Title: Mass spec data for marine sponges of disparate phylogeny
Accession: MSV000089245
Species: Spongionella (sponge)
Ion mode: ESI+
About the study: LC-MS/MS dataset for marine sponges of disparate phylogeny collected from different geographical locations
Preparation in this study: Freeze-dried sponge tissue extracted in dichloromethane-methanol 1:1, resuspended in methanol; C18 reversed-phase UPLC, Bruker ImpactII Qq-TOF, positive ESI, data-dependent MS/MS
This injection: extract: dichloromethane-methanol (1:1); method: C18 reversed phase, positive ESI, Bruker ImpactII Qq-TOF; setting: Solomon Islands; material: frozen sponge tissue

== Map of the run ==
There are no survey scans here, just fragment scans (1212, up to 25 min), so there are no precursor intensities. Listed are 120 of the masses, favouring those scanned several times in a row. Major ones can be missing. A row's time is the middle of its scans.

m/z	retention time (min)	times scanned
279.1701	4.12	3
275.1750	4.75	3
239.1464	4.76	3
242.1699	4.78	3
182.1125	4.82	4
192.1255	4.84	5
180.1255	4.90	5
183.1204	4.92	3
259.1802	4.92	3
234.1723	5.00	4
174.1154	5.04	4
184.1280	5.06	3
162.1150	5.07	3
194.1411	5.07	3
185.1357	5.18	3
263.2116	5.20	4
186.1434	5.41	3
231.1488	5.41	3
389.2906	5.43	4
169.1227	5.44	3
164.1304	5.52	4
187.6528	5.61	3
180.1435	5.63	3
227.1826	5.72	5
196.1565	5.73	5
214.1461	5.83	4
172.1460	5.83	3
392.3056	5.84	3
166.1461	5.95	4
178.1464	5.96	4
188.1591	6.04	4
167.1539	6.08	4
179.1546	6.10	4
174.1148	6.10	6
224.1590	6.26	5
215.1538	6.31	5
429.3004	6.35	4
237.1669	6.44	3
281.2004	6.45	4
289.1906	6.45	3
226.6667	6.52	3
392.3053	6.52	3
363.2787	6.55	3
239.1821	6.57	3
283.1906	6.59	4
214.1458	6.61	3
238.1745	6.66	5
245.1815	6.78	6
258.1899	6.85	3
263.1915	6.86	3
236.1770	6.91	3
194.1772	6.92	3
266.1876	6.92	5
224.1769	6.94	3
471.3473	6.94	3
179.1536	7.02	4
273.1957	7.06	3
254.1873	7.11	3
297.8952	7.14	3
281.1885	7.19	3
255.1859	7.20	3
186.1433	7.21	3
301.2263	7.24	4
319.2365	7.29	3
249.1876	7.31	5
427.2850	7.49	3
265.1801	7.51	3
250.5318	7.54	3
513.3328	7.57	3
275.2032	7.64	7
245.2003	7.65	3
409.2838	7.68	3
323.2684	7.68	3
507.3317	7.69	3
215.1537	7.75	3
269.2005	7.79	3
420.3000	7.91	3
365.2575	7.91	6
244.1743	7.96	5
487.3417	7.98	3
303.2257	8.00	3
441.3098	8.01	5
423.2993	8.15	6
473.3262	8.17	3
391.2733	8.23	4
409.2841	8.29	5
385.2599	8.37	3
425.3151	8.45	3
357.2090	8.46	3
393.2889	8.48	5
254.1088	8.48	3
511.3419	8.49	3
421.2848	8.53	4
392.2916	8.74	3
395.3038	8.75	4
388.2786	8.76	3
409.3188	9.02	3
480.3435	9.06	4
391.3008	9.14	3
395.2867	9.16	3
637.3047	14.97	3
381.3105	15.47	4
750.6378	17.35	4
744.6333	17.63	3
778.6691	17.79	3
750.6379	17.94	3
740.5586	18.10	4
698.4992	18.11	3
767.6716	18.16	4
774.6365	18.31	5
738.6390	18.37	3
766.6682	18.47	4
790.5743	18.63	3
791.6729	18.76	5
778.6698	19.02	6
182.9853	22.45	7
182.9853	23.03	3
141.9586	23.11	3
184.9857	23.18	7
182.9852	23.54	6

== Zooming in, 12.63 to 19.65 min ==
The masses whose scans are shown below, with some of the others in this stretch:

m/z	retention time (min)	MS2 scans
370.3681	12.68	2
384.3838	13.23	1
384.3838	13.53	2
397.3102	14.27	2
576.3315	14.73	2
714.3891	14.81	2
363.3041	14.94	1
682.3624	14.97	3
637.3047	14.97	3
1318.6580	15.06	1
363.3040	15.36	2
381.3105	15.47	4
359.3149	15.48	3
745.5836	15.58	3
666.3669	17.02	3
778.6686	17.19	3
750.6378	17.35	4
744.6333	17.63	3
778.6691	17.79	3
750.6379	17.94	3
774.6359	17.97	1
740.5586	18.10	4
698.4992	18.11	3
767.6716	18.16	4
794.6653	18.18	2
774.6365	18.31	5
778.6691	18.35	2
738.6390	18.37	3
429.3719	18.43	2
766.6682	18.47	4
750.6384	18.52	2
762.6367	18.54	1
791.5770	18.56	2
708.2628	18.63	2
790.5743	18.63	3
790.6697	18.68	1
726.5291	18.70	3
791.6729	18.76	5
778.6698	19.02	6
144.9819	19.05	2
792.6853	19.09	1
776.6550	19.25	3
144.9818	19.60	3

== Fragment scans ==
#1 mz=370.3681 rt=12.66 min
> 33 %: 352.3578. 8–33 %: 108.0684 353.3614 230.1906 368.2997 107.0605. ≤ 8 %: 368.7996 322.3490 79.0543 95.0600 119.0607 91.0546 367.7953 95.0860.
The ion is C23H48NO2+. Estimated probability 0.97.
Annotated peaks: 79.0543: C6H7+ | 91.0546: C7H7+ | 95.0860: C7H11+ | 322.3490: C22H44N+ (CH4O2 lost) | 352.3578: C23H46NO+ (H2O lost)

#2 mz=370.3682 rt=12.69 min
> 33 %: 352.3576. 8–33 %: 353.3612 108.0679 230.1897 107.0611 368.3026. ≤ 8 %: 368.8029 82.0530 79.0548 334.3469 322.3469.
Ion C23H48NO2+, likely [M+H]+ of C23H47NO2; structure open. Estimated probability 0.91.
Annotated peaks: 79.0548: C6H7+ | 322.3469: C22H44N+ (CH4O2 lost) | 334.3469: C23H44N+ (2 H2O lost) | 352.3576: C23H46NO+ (H2O lost)

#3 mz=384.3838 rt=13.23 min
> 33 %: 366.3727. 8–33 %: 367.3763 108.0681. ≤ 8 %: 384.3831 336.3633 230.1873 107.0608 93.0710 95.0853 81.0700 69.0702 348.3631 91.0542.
Tentative composition C24H50NO2+. Estimated probability 0.76.
Annotated peaks: 336.3633: C23H46N+ (CH4O2 lost) | 366.3727: C24H48NO+ (H2O lost) | 384.3831: C24H50NO2+ (precursor)

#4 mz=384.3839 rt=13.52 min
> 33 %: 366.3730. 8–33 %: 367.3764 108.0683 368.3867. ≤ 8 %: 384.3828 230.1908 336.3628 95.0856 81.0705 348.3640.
The ion is C24H50NO2+. Estimated probability 0.98.
Annotated peaks: 81.0705: C6H9+ | 95.0856: C7H11+ | 336.3628: C23H46N+ (CH4O2 lost) | 348.3640: C24H46N+ (2 H2O lost) | 366.3730: C24H48NO+ (H2O lost) | 384.3828: C24H50NO2+ (precursor)

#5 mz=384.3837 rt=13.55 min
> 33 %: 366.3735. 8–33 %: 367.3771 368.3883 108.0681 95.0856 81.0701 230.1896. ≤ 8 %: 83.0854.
Ion C24H50NO2+, likely [M+H]+ of C24H49NO2; structure open. Estimated probability 0.94.
Annotated peaks: 81.0701: C6H9+ | 83.0854: C6H11+ | 95.0856: C7H11+ | 366.3735: C24H48NO+ (H2O lost)
Ranked candidates for C24H49NO2 [M+H]+: CCCCCCNC(=O)CCCCCCCCCCC(O)CCCCCC (in silico): 8% | NAE 22:0, CCCCCCCCCCCCCCCCCCCCCC(=O)NCCO: 6% | 4-[(Z)-17-aminoheptadec-8-enyl]heptane-2,6-diol, CC(O)CC(CCCCCCCC=CCCCCCCCCN)CC(C)O: 3% | none of these: 83%

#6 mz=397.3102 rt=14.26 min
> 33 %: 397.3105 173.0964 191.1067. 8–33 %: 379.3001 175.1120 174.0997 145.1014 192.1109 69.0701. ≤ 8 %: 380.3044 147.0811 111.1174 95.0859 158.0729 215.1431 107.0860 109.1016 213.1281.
Ion C27H41O2+, likely [M+H]+ of C27H40O2; structure open. Estimated probability 0.86. Class: Steroids and steroid derivatives.
Annotated peaks: 69.0701: C5H9+ | 95.0859: C7H11+ | 107.0860: C8H11+ | 109.1016: C8H13+ | 111.1174: C8H15+ | 145.1014: C11H13+ | 173.0964: C12H13O+ | 175.1120: C12H15O+ | 191.1067: C12H15O2+ | 213.1281: C15H17O+ (C12H24O lost) | 215.1431: C15H19O+ (C12H22O lost) | 379.3001: C27H39O+ (H2O lost) | 397.3105: C27H41O2+ (precursor)
Ranked candidates for C27H40O2 [M+H]+: CC(C)=CCCC(C)C1CCC2C3=C(CCC21C)C1(C)CCC(O)CC1=CC3=O (in silico): 13% | none of these: 87%

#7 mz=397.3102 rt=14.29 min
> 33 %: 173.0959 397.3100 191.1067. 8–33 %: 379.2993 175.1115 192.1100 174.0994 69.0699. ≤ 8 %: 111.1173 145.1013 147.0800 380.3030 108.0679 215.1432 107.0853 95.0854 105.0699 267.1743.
Ion C27H41O2+, likely [M+H]+ of C27H40O2; structure open. Estimated probability 0.86. Class: Steroids and steroid derivatives.
Annotated peaks: 69.0699: C5H9+ | 95.0854: C7H11+ | 105.0699: C8H9+ | 107.0853: C8H11+ | 111.1173: C8H15+ | 145.1013: C11H13+ | 173.0959: C12H13O+ | 175.1115: C12H15O+ | 191.1067: C12H15O2+ | 215.1432: C15H19O+ (C12H22O lost) | 267.1743: C19H23O+ (C8H18O lost) | 379.2993: C27H39O+ (H2O lost) | 397.3100: C27H41O2+ (precursor)
Ranked candidates for C27H40O2 [M+H]+: CC(C)=CCCC(C)C1CCC2C3=C(CCC21C)C1(C)CCC(O)CC1=CC3=O (in silico): 13% | none of these: 87%

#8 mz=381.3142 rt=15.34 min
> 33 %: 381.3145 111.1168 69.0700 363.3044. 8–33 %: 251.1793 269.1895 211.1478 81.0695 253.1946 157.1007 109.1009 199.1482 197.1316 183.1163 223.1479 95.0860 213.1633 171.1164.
The ion is C27H41O+. Estimated probability 1.00. Class: Steroids and steroid derivatives.
Annotated peaks: 69.0700: C5H9+ | 81.0695: C6H9+ | 95.0860: C7H11+ | 109.1009: C8H13+ | 111.1168: C8H15+ | 157.1007: C12H13+ | 171.1164: C13H15+ | 183.1163: C14H15+ (C13H26O lost) | 197.1316: C15H17+ (C12H24O lost) | 199.1482: C15H19+ (C12H22O lost) | 211.1478: C16H19+ (C11H22O lost) | 213.1633: C16H21+ (C11H20O lost) | 223.1479: C17H19+ (C10H22O lost) | 251.1793: C19H23+ (C8H18O lost) | 253.1946: C19H25+ (C8H16O lost) | 269.1895: C19H25O+ (C8H16 lost) | 363.3044: C27H39+ (H2O lost) | 381.3145: C27H41O+ (precursor)

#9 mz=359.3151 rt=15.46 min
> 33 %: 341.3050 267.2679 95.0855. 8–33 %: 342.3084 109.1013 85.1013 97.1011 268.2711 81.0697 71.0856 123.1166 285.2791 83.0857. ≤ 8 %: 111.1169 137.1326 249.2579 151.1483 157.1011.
C21H42O4, [M+H]+: MG 18:0 or an isomer (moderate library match).
Annotated peaks: 71.0856: C5H11+ | 81.0697: C6H9+ | 83.0857: C6H11+ | 85.1013: C6H13+ | 95.0855: C7H11+ | 97.1011: C7H13+ | 109.1013: C8H13+ | 111.1169: C8H15+ | 123.1166: C9H15+ | 137.1326: C10H17+ | 151.1483: C11H19+ | 249.2579: C18H33+ | 267.2679: C18H35O+ (C3H8O3 lost) | 285.2791: C18H37O2+ (C3H6O2 lost) | 341.3050: C21H41O3+ (H2O lost)

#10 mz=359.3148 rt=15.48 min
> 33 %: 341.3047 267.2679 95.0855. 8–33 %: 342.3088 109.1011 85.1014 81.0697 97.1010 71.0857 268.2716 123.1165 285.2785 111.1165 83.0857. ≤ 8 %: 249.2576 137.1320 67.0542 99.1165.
Level 3: C21H42O4 | [M+H]+ | MG 18:0 or isomer.
Annotated peaks: 67.0542: C5H7+ | 71.0857: C5H11+ | 81.0697: C6H9+ | 83.0857: C6H11+ | 85.1014: C6H13+ | 95.0855: C7H11+ | 97.1010: C7H13+ | 99.1165: C7H15+ | 109.1011: C8H13+ | 111.1165: C8H15+ | 123.1165: C9H15+ | 137.1320: C10H17+ | 249.2576: C18H33+ | 267.2679: C18H35O+ (C3H8O3 lost) | 285.2785: C18H37O2+ (C3H6O2 lost) | 341.3047: C21H41O3+ (H2O lost)

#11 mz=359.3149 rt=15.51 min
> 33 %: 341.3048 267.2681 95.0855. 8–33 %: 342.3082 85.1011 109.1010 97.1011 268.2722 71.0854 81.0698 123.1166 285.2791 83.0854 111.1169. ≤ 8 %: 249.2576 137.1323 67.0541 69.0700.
Tentative: MG 18:0 (C21H42O4, [M+H]+).
Annotated peaks: 67.0541: C5H7+ | 69.0700: C5H9+ | 71.0854: C5H11+ | 81.0698: C6H9+ | 83.0854: C6H11+ | 85.1011: C6H13+ | 95.0855: C7H11+ | 97.1011: C7H13+ | 109.1010: C8H13+ | 111.1169: C8H15+ | 123.1166: C9H15+ | 137.1323: C10H17+ | 249.2576: C18H33+ | 267.2681: C18H35O+ (C3H8O3 lost) | 285.2791: C18H37O2+ (C3H6O2 lost) | 341.3048: C21H41O3+ (H2O lost)

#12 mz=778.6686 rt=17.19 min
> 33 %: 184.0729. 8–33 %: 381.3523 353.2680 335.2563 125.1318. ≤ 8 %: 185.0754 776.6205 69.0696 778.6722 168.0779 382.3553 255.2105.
Low-mass fragments fit 125.1318 C9H17+, 69.0696 C5H9+.

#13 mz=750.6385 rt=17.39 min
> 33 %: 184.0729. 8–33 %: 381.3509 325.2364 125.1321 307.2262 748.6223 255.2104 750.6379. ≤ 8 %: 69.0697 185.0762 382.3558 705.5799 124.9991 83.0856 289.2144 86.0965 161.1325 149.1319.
Low-mass fragments fit 125.1321 C9H17+, 69.0697 C5H9+.

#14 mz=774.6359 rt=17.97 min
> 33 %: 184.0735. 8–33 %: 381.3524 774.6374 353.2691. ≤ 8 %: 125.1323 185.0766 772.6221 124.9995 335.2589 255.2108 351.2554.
[M+H]+ of PC O-36:1, C44H88NO7P (rule-based lipid annotation).
Annotated peaks: 125.1323: C9H17+ | 184.0735: C5H15NO4P+ | 353.2691: C21H37O4+ | 381.3524: C28H45+ | 774.6374: C44H89NO7P+ (precursor)

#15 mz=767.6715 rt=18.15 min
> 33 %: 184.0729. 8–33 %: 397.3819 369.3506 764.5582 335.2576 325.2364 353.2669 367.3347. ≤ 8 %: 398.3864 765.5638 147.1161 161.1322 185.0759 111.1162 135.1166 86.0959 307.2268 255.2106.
Low-mass fragments fit 161.1322 C12H17+, 135.1166 C10H15+, 111.1162 C8H15+, 86.0959 C5H12N+.

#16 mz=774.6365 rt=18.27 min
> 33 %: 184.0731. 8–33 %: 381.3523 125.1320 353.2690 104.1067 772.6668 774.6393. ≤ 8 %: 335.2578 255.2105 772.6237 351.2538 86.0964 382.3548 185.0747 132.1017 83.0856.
Lipid: PC O-36:1 (C44H88NO7P, [M+H]+).
Annotated peaks: 86.0964: C5H12N+ | 104.1067: C5H14NO+ | 125.1320: C9H17+ | 184.0731: C5H15NO4P+ | 255.2105: C19H27+ | 335.2578: C21H35O3+ | 351.2538: C21H35O4+ | 353.2690: C21H37O4+ | 381.3523: C28H45+ | 774.6393: C44H89NO7P+ (precursor)

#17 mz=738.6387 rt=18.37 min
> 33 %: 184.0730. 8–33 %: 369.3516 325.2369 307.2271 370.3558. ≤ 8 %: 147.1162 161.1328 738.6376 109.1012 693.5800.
Low-mass fragments fit 161.1328 C12H17+, 109.1012 C8H13+.

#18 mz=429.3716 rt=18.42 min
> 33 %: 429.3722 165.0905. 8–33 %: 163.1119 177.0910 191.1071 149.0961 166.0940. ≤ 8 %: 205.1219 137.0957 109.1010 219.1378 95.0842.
The ion is C29H49O2+. Estimated probability 0.98.
Annotated peaks: 95.0842: C7H11+ | 109.1010: C8H13+ | 137.0957: C9H13O+ | 149.0961: C10H13O+ | 163.1119: C11H15O+ | 165.0905: C10H13O2+ | 177.0910: C11H13O2+ | 191.1071: C12H15O2+ | 205.1219: C13H17O2+ | 219.1378: C14H19O2+ | 429.3722: C29H49O2+ (precursor)
Ranked candidates for C29H48O2 [M+H]+: Cc1c(C)c2c(c(C)c1O)CCC(C)(C=CCC(C)CCCC(C)CCCC(C)C)O2: 26% | none of these: 74%

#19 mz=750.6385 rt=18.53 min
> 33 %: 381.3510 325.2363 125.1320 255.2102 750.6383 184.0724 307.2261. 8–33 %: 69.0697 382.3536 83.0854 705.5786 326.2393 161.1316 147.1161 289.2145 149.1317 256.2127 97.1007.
Neutral losses: C2H7N to 705.5786. Low-mass fragments fit 125.1320 C9H17+, 97.1007 C7H13+, 83.0854 C6H11+, 69.0697 C5H9+.

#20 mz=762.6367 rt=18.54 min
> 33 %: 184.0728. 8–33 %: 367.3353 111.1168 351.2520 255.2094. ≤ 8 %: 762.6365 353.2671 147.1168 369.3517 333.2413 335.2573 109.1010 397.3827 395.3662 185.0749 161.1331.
ether phosphatidylcholine; PC O-35:0; C43H88NO7P; [M+H]+.
Annotated peaks: 109.1010: C8H13+ | 111.1168: C8H15+ | 147.1168: C11H15+ | 161.1331: C12H17+ | 184.0728: C5H15NO4P+ | 255.2094: C19H27+ | 333.2413: C21H33O3+ | 335.2573: C21H35O3+ | 351.2520: C21H35O4+ | 353.2671: C21H37O4+ | 367.3353: C27H43+ | 369.3517: C27H45+ | 395.3662: C29H47+ | 397.3827: C29H49+ | 762.6365: C43H89NO7P+ (precursor)

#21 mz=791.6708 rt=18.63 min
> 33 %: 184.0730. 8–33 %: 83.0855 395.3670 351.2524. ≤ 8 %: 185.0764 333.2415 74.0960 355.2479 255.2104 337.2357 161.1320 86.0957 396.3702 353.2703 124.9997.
Probably PC O-37:0, C45H92NO7P, as [M+H]+. The selected precursor is its M+1 isotope peak. Estimated probability 0.77.

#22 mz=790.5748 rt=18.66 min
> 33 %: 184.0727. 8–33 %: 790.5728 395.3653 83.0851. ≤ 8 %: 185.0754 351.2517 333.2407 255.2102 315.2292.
[M+H]+ of PC O-38:7, C46H80NO7P (rule-based lipid annotation).
Annotated peaks: 83.0851: C6H11+ | 184.0727: C5H15NO4P+ | 255.2102: C19H27+ | 315.2292: C21H31O2+ | 333.2407: C21H33O3+ | 351.2517: C21H35O4+ | 395.3653: C29H47+ | 790.5728: C46H81NO7P+ (precursor)

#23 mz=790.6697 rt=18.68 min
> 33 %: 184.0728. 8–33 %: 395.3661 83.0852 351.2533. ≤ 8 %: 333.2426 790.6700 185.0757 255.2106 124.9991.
ether phosphatidylcholine; PC O-37:0; C45H92NO7P; [M+H]+.
Annotated peaks: 83.0852: C6H11+ | 124.9991: C2H6O4P+ | 184.0728: C5H15NO4P+ | 255.2106: C19H27+ | 333.2426: C21H33O3+ | 351.2533: C21H35O4+ | 395.3661: C29H47+ | 790.6700: C45H93NO7P+ (precursor)

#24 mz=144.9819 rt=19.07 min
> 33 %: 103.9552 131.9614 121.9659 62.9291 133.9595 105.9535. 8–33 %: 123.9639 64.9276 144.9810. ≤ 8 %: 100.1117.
Likely inorganic or metal-containing ion. Estimated probability 0.80.

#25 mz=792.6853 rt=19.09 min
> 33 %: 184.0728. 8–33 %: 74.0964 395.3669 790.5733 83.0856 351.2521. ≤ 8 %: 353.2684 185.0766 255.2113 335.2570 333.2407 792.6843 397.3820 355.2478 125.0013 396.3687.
Low-mass fragments fit 83.0856 C6H11+, 74.0964 C4H12N+.

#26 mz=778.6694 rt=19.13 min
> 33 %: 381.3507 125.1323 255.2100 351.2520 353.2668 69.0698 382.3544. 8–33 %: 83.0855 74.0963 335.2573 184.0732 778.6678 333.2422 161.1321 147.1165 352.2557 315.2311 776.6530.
Tentative composition C51H88NO4+. Estimated probability 0.56.
Annotated peaks: 69.0698: C5H9+ | 83.0855: C6H11+ | 125.1323: C9H17+ | 147.1165: C11H15+ | 161.1321: C12H17+ | 255.2100: C19H27+ | 315.2311: C21H31O2+ | 333.2422: C21H33O3+ | 335.2573: C21H35O3+ | 351.2520: C21H35O4+ | 353.2668: C21H37O4+ | 381.3507: C28H45+ | 778.6678: C51H88NO4+ (precursor)

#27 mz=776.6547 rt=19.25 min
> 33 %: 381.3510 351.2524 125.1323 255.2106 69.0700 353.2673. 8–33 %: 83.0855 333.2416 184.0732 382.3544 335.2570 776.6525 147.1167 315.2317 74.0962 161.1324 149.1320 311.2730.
Low-mass fragments fit 161.1324 C12H17+, 149.1320 C11H17+, 147.1167 C11H15+, 125.1323 C9H17+, 83.0855 C6H11+, 74.0962 C4H12N+, 69.0700 C5H9+.

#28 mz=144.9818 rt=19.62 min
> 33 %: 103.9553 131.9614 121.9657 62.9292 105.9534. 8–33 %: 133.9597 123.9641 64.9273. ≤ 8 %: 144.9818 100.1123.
Likely inorganic or metal-containing ion. Estimated probability 0.80.

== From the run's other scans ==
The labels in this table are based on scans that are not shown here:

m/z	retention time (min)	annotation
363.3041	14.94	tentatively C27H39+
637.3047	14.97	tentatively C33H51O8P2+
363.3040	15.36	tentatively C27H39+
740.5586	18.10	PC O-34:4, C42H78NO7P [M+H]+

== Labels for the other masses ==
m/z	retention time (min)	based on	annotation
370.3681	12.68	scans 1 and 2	probably C23H47NO2 [M+H]+
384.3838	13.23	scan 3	tentatively C24H50NO2+
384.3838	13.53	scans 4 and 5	probably C24H49NO2 [M+H]+
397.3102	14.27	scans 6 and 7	probably C27H40O2 [M+H]+
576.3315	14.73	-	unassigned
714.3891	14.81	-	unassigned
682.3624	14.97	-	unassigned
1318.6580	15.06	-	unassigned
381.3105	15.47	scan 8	C27H41O+
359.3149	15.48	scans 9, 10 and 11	tentatively MG 18:0 or an isomer, C21H42O4 [M+H]+
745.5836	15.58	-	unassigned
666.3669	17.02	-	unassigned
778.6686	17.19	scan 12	unassigned
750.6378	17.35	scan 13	unassigned
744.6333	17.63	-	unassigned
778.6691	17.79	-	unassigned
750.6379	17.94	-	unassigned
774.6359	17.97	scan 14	PC O-36:1, C44H88NO7P [M+H]+
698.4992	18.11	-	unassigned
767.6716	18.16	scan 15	unassigned
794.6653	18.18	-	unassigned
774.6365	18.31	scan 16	PC O-36:1, C44H88NO7P [M+H]+
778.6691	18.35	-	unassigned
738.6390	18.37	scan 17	unassigned
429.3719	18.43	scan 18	C29H49O2+
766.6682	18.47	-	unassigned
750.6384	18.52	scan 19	unassigned
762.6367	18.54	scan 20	PC O-35:0, C43H88NO7P [M+H]+
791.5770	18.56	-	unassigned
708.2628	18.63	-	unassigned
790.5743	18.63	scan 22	PC O-38:7, C46H80NO7P [M+H]+
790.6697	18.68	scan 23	PC O-37:0, C45H92NO7P [M+H]+
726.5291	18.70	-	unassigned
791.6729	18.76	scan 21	perhaps an isotope peak of C45H93NO7P+
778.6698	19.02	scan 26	tentatively C51H88NO4+
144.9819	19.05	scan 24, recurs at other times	probably an inorganic or metal-containing ion (perhaps background, or a peak's tail)
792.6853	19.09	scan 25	unassigned
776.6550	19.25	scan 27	unassigned
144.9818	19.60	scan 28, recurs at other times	probably an inorganic or metal-containing ion (perhaps background, or a peak's tail)